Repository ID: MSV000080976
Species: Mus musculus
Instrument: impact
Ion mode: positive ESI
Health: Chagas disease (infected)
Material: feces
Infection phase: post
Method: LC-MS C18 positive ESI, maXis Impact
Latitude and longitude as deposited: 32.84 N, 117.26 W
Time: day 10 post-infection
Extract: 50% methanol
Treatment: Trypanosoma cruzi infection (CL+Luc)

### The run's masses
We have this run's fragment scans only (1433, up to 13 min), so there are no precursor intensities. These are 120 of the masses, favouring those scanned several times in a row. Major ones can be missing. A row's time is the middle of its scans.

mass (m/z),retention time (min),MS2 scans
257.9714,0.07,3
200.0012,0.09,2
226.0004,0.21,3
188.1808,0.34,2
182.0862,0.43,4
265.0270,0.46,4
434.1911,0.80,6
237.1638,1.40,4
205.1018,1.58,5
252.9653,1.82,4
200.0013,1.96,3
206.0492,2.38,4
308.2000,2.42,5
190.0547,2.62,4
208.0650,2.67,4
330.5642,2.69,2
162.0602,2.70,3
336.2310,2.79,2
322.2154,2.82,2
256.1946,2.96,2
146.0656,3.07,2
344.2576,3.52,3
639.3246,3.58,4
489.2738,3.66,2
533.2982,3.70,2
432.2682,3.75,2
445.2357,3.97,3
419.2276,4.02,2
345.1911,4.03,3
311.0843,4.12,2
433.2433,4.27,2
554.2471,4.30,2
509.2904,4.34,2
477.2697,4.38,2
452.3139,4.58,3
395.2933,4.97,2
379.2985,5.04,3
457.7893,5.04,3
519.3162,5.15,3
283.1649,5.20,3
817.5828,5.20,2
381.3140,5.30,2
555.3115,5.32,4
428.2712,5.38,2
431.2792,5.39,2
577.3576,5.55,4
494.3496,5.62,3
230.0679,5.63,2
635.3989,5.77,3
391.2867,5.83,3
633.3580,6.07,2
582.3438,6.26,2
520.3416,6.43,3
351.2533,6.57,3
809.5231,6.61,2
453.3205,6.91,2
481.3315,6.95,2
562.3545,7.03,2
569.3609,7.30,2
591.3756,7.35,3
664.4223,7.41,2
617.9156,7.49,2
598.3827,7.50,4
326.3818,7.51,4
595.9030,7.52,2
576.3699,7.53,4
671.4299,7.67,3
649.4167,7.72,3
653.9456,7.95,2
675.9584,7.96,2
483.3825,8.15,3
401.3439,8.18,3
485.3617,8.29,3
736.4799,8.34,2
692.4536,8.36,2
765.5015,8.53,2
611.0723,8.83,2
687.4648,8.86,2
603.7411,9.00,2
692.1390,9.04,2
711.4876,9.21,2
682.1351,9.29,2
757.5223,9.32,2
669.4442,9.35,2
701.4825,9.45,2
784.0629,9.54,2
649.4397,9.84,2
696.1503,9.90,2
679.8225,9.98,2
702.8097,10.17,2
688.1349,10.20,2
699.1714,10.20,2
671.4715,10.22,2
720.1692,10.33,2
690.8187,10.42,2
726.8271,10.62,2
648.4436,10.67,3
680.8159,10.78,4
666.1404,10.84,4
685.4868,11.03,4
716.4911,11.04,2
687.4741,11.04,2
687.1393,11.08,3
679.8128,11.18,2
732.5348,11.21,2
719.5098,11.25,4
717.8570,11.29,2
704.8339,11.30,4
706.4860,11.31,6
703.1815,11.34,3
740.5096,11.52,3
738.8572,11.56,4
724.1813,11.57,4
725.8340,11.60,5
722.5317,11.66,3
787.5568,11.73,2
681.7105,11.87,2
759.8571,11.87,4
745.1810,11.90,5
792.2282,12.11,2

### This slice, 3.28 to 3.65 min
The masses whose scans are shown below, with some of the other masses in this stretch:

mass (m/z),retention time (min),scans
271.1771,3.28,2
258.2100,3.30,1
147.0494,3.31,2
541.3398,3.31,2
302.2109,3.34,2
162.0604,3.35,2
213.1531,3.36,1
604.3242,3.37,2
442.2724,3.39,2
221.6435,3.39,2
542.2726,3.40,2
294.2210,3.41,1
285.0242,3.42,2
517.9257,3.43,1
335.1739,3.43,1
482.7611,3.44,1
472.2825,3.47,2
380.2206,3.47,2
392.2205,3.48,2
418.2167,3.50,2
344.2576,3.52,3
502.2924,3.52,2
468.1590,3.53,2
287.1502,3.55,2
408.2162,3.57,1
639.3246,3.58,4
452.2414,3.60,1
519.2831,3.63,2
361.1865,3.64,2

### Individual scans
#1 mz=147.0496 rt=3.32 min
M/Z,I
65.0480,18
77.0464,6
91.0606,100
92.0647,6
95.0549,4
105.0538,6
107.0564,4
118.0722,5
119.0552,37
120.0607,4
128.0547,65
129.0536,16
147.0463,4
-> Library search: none. Formula: undetermined. Mass differences fit CO to 119.0552.

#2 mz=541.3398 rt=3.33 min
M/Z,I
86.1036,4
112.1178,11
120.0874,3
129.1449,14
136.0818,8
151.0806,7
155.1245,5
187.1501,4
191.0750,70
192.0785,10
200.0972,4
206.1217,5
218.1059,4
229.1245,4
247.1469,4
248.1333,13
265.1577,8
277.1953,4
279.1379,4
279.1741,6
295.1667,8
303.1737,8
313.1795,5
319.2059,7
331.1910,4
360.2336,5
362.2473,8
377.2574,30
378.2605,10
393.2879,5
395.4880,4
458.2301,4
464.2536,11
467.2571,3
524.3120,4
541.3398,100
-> Ion C30H45N4O5+, likely [M+H]+ of C30H44N4O5; structure open. (p = 0.73).
Peaks:
  541.3398 = C30H45N4O5+ precursor
  524.3120 = C30H42N3O5+ loss of NH3
  467.2571 = C27H35N2O5+ loss of C3H10N2
  464.2536 = C27H34N3O4+
  393.2879 = C21H37N4O3+
  377.2574 = C20H33N4O3+
  331.1910 = C20H27O4+
  295.1667 = C15H23N2O4+
  265.1577 = C14H21N2O3+
  247.1469 = C14H19N2O2+
  229.1245 = C15H17O2+
  187.1501 = C14H19+

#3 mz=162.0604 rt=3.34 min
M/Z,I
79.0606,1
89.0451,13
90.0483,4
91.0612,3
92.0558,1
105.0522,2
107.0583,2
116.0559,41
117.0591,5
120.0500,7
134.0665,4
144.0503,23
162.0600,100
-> Tentative composition C6H12NO2S+. This scan alone may not settle the call.

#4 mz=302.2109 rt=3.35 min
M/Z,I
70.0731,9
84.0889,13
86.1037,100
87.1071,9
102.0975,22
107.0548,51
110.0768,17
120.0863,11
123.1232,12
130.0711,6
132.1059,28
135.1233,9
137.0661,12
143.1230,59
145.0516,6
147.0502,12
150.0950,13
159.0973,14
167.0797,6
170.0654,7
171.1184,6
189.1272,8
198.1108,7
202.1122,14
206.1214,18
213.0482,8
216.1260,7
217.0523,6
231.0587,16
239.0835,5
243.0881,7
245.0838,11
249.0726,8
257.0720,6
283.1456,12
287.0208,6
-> Tentative composition C14H28N3O4+. This scan alone may not settle the call. Some main peaks are unassigned, so the spectrum may be mixed.

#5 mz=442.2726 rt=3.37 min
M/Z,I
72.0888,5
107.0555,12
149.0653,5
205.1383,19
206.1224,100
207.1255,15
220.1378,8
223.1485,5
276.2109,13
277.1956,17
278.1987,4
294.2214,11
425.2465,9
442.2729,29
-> Tentative composition C25H36N3O4+. This scan alone may not settle the call. Some main peaks are unassigned, so the spectrum may be mixed.

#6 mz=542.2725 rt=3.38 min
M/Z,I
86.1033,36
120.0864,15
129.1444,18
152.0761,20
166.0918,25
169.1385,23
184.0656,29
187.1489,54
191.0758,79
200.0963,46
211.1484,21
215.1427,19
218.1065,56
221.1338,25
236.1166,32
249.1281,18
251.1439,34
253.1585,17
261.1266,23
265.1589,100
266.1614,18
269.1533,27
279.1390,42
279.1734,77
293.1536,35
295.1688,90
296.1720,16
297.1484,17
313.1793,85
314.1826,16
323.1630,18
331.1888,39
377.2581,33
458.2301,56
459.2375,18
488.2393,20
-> Ion C25H40N3O10+, likely [M+H]+ of C25H39N3O10; structure open. (p = 0.94). Likely class: Carboxylic acids and derivatives.
Peaks:
  459.2375 = C21H35N2O9+ loss of C4H5NO
  458.2301 = C24H32N3O6+
  331.1888 = C15H27N2O6+
  323.1630 = C16H23N2O5+
  279.1734 = C15H23N2O3+
  279.1390 = C19H19O2+
  251.1439 = C18H19O+
  249.1281 = C18H17O+
  221.1338 = C17H17+
  211.1484 = C16H19+
  187.1489 = C14H19+
Ranked candidates for C25H39N3O10 [M+H]+:
  CC(C)CC(NC(=O)C(NCC(=O)C(O)C(O)C(O)CO)C(C)O)C(=O)NC(Cc1ccccc1)C(=O)O (in silico), p=18%
  CCC(C)C(NC(=O)C(NCC(=O)C(O)C(O)C(O)CO)C(C)O)C(=O)NC(Cc1ccccc1)C(=O)O (in silico), p=3%
  not listed, p=79%

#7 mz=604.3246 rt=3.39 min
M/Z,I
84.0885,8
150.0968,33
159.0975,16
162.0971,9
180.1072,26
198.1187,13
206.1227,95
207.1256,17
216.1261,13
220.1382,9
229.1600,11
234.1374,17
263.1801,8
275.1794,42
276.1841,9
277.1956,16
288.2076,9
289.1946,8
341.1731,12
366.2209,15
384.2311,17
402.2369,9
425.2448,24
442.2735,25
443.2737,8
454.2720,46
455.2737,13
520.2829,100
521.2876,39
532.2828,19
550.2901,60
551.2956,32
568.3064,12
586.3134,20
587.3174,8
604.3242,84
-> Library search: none. Candidate ion formulas, none certain: C35H46N3O4S+, score 0.12. Mass differences fit H2O to 586.3134, 2 H2O to 568.3064, 3 H2O to 550.2901, C6H10O5 to 442.2735.

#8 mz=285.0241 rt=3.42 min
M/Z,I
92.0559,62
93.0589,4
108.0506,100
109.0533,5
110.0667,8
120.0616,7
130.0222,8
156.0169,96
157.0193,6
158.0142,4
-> Tentative composition C10H10ClN4O2S+. This scan alone may not settle the call. Some main peaks are unassigned, so the spectrum may be mixed.

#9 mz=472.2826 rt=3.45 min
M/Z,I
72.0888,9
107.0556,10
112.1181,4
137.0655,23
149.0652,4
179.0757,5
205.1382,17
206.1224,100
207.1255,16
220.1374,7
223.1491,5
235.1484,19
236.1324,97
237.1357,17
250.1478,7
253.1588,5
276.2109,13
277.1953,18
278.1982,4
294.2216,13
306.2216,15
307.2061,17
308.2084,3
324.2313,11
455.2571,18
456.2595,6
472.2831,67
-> Tentative composition C26H38N3O5+. (p = 0.64).
Peaks:
  472.2831 = C26H38N3O5+ precursor
  455.2571 = C26H35N2O5+ loss of NH3
  235.1484 = C18H19+
  223.1491 = C17H19+
Ranked candidates for C26H37N3O5 [M+H]+:
  COc1cc(CCC(=O)NCCCN(CCCCN)C(=O)CCc2ccc(O)cc2)ccc1O (in silico), p=7%
  COc1cc(CCC(=O)NCCCCNCCCNC(=O)CCc2ccc(O)cc2)ccc1O (in silico), p=3%
  not listed, p=90%

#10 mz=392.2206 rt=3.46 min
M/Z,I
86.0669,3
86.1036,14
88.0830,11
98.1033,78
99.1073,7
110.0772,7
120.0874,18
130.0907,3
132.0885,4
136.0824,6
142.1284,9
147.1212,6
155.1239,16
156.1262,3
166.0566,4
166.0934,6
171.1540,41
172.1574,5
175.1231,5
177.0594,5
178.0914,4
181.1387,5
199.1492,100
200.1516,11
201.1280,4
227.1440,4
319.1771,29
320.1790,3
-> Tentative composition C20H30N3O5+. This scan alone may not settle the call.

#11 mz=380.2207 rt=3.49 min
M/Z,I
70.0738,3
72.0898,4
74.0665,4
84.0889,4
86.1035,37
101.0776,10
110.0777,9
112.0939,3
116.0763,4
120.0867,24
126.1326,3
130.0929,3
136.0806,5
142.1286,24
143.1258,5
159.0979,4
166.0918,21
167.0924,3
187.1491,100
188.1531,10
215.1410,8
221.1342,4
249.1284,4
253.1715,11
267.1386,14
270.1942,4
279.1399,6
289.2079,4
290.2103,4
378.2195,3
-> Ion C19H30N3O5+, likely [M+H]+ of C19H29N3O5; structure open.

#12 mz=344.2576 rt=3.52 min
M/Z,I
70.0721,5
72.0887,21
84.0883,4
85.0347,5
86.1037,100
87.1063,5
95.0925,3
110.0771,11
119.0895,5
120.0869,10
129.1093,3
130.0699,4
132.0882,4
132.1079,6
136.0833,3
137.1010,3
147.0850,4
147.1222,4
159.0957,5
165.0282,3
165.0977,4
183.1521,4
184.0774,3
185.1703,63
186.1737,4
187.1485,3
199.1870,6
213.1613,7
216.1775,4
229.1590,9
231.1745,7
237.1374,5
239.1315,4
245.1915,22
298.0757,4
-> Ion C17H34N3O4+, likely [M+H]+ of C17H33N3O4; structure open. Some main peaks are unassigned, so the spectrum may be mixed.

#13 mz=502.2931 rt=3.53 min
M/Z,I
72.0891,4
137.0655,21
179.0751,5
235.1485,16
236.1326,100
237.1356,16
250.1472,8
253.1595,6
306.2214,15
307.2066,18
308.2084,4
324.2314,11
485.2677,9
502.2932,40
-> Tentative composition C27H40N3O6+. (p = 0.60).
Peaks:
  502.2932 = C27H40N3O6+ precursor
  485.2677 = C27H37N2O6+ loss of NH3
  307.2066 = C22H27O+
  253.1595 = C18H21O+
  235.1485 = C18H19+
Ranked candidates for C27H39N3O6 [M+H]+:
  COc1cc(CCC(=O)NCCCN(CCCCN)C(=O)CCc2ccc(O)c(OC)c2)ccc1O (in silico), p=9%
  COc1cc(CCC(=O)NCCCCNCCCNC(=O)CCc2ccc(O)c(OC)c2)ccc1O (in silico), p=4%
  not listed, p=87%

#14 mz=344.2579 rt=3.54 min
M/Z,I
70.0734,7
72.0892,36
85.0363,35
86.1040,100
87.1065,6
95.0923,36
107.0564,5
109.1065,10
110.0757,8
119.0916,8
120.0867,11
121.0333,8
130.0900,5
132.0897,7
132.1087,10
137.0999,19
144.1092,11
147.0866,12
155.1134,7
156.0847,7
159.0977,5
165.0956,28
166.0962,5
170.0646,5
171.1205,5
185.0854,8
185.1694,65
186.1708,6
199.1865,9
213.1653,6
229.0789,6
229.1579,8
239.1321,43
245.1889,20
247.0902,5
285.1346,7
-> Tentative composition C17H34N3O4+. This scan alone may not settle the call. Some main peaks are unassigned, so the spectrum may be mixed.

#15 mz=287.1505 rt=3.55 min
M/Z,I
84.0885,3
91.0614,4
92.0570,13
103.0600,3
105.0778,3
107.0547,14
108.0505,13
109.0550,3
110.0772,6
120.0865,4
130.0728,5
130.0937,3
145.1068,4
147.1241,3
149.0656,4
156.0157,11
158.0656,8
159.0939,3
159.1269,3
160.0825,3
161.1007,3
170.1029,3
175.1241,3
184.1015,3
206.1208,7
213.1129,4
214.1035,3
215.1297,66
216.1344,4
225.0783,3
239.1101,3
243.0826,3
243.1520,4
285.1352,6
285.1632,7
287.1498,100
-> Tentative composition C12H24NaO6+. This scan alone may not settle the call.

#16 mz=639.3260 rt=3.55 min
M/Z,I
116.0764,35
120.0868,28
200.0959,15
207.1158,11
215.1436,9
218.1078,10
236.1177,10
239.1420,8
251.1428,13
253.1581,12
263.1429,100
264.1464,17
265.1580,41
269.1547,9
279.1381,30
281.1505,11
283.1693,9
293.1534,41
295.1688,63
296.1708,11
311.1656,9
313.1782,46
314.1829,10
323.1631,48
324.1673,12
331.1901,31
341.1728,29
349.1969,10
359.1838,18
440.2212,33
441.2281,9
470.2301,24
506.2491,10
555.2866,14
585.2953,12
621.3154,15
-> Tentative composition C30H47N4O11+. (p = 0.64).
Peaks:
  621.3154 = C30H45N4O10+ loss of H2O
  585.2953 = C30H41N4O8+ loss of 3 H2O
  359.1838 = C16H27N2O7+
  341.1728 = C16H25N2O6+
  313.1782 = C15H25N2O5+
  311.1656 = C20H23O3+
  281.1505 = C14H21N2O4+
  269.1547 = C18H21O2+
  239.1420 = C12H19N2O3+
  215.1436 = C15H19O+
  207.1158 = C11H15N2O2+
Ranked candidates for C30H46N4O11 [M+H]+:
  CC(C)CC(NC(=O)C(NCC(=O)C(O)C(O)C(O)CO)C(C)O)C(=O)NC(Cc1ccccc1)C(=O)N1CCCC1C(=O)O (in silico), p=14%
  not listed, p=86%

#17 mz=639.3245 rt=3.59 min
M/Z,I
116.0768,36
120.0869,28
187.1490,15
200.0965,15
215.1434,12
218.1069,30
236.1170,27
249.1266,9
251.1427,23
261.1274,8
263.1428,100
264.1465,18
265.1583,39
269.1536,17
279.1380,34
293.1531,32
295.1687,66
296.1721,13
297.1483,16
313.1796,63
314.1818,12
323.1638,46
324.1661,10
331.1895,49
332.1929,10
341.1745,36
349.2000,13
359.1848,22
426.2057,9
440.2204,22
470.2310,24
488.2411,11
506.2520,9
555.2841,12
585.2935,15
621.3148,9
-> Tentative composition C30H47N4O11+. (p = 0.64).
Peaks:
  621.3148 = C30H45N4O10+ loss of H2O
  585.2935 = C30H41N4O8+ loss of 3 H2O
  506.2520 = C25H36N3O8+
  488.2411 = C25H34N3O7+
  215.1434 = C15H19O+
  187.1490 = C14H19+
Ranked candidates for C30H46N4O11 [M+H]+:
  CC(C)CC(NC(=O)C(NCC(=O)C(O)C(O)C(O)CO)C(C)O)C(=O)NC(Cc1ccccc1)C(=O)N1CCCC1C(=O)O (in silico), p=14%
  not listed, p=86%

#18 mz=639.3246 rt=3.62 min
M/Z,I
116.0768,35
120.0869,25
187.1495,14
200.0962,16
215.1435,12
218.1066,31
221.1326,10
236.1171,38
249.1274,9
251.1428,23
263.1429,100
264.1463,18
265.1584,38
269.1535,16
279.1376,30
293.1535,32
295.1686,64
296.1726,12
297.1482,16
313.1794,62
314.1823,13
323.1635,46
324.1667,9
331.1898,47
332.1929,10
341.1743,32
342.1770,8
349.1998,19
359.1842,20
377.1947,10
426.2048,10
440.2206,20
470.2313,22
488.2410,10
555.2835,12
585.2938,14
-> Tentative composition C30H47N4O11+. (p = 0.64).
Peaks:
  585.2938 = C30H41N4O8+ loss of 3 H2O
  488.2410 = C25H34N3O7+
  221.1326 = C17H17+
  215.1435 = C15H19O+
  187.1495 = C14H19+
Ranked candidates for C30H46N4O11 [M+H]+:
  CC(C)CC(NC(=O)C(NCC(=O)C(O)C(O)C(O)CO)C(C)O)C(=O)NC(Cc1ccccc1)C(=O)N1CCCC1C(=O)O (in silico), p=14%
  not listed, p=86%

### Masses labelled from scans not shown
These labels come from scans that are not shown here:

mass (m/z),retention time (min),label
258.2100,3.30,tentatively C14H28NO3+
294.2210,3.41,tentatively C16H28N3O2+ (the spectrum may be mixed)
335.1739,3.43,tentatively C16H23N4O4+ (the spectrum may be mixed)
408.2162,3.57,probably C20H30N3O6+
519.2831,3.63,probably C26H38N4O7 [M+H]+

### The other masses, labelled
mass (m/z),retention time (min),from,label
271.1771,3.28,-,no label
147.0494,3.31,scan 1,no label
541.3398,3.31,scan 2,probably C30H44N4O5 [M+H]+
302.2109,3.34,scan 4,tentatively C14H28N3O4+ (the spectrum may be mixed)
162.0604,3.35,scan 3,tentatively C6H12NO2S+
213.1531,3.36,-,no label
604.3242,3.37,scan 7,no label
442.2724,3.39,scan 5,tentatively C25H36N3O4+ (the spectrum may be mixed)
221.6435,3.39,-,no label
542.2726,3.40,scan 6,probably C25H39N3O10 [M+H]+
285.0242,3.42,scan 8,tentatively C10H10ClN4O2S+ (the spectrum may be mixed)
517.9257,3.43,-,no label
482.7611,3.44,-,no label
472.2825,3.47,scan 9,tentatively C26H38N3O5+
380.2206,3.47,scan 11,probably C19H29N3O5 [M+H]+
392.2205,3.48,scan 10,tentatively C20H30N3O5+
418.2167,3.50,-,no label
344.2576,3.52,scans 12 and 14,probably C17H33N3O4 [M+H]+ (the spectrum may be mixed)
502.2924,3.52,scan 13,tentatively C27H40N3O6+
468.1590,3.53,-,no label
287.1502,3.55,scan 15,"tentatively C12H24NaO6+, in a PEG-type series, so probably a contaminant"
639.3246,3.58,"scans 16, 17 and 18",tentatively C30H47N4O11+
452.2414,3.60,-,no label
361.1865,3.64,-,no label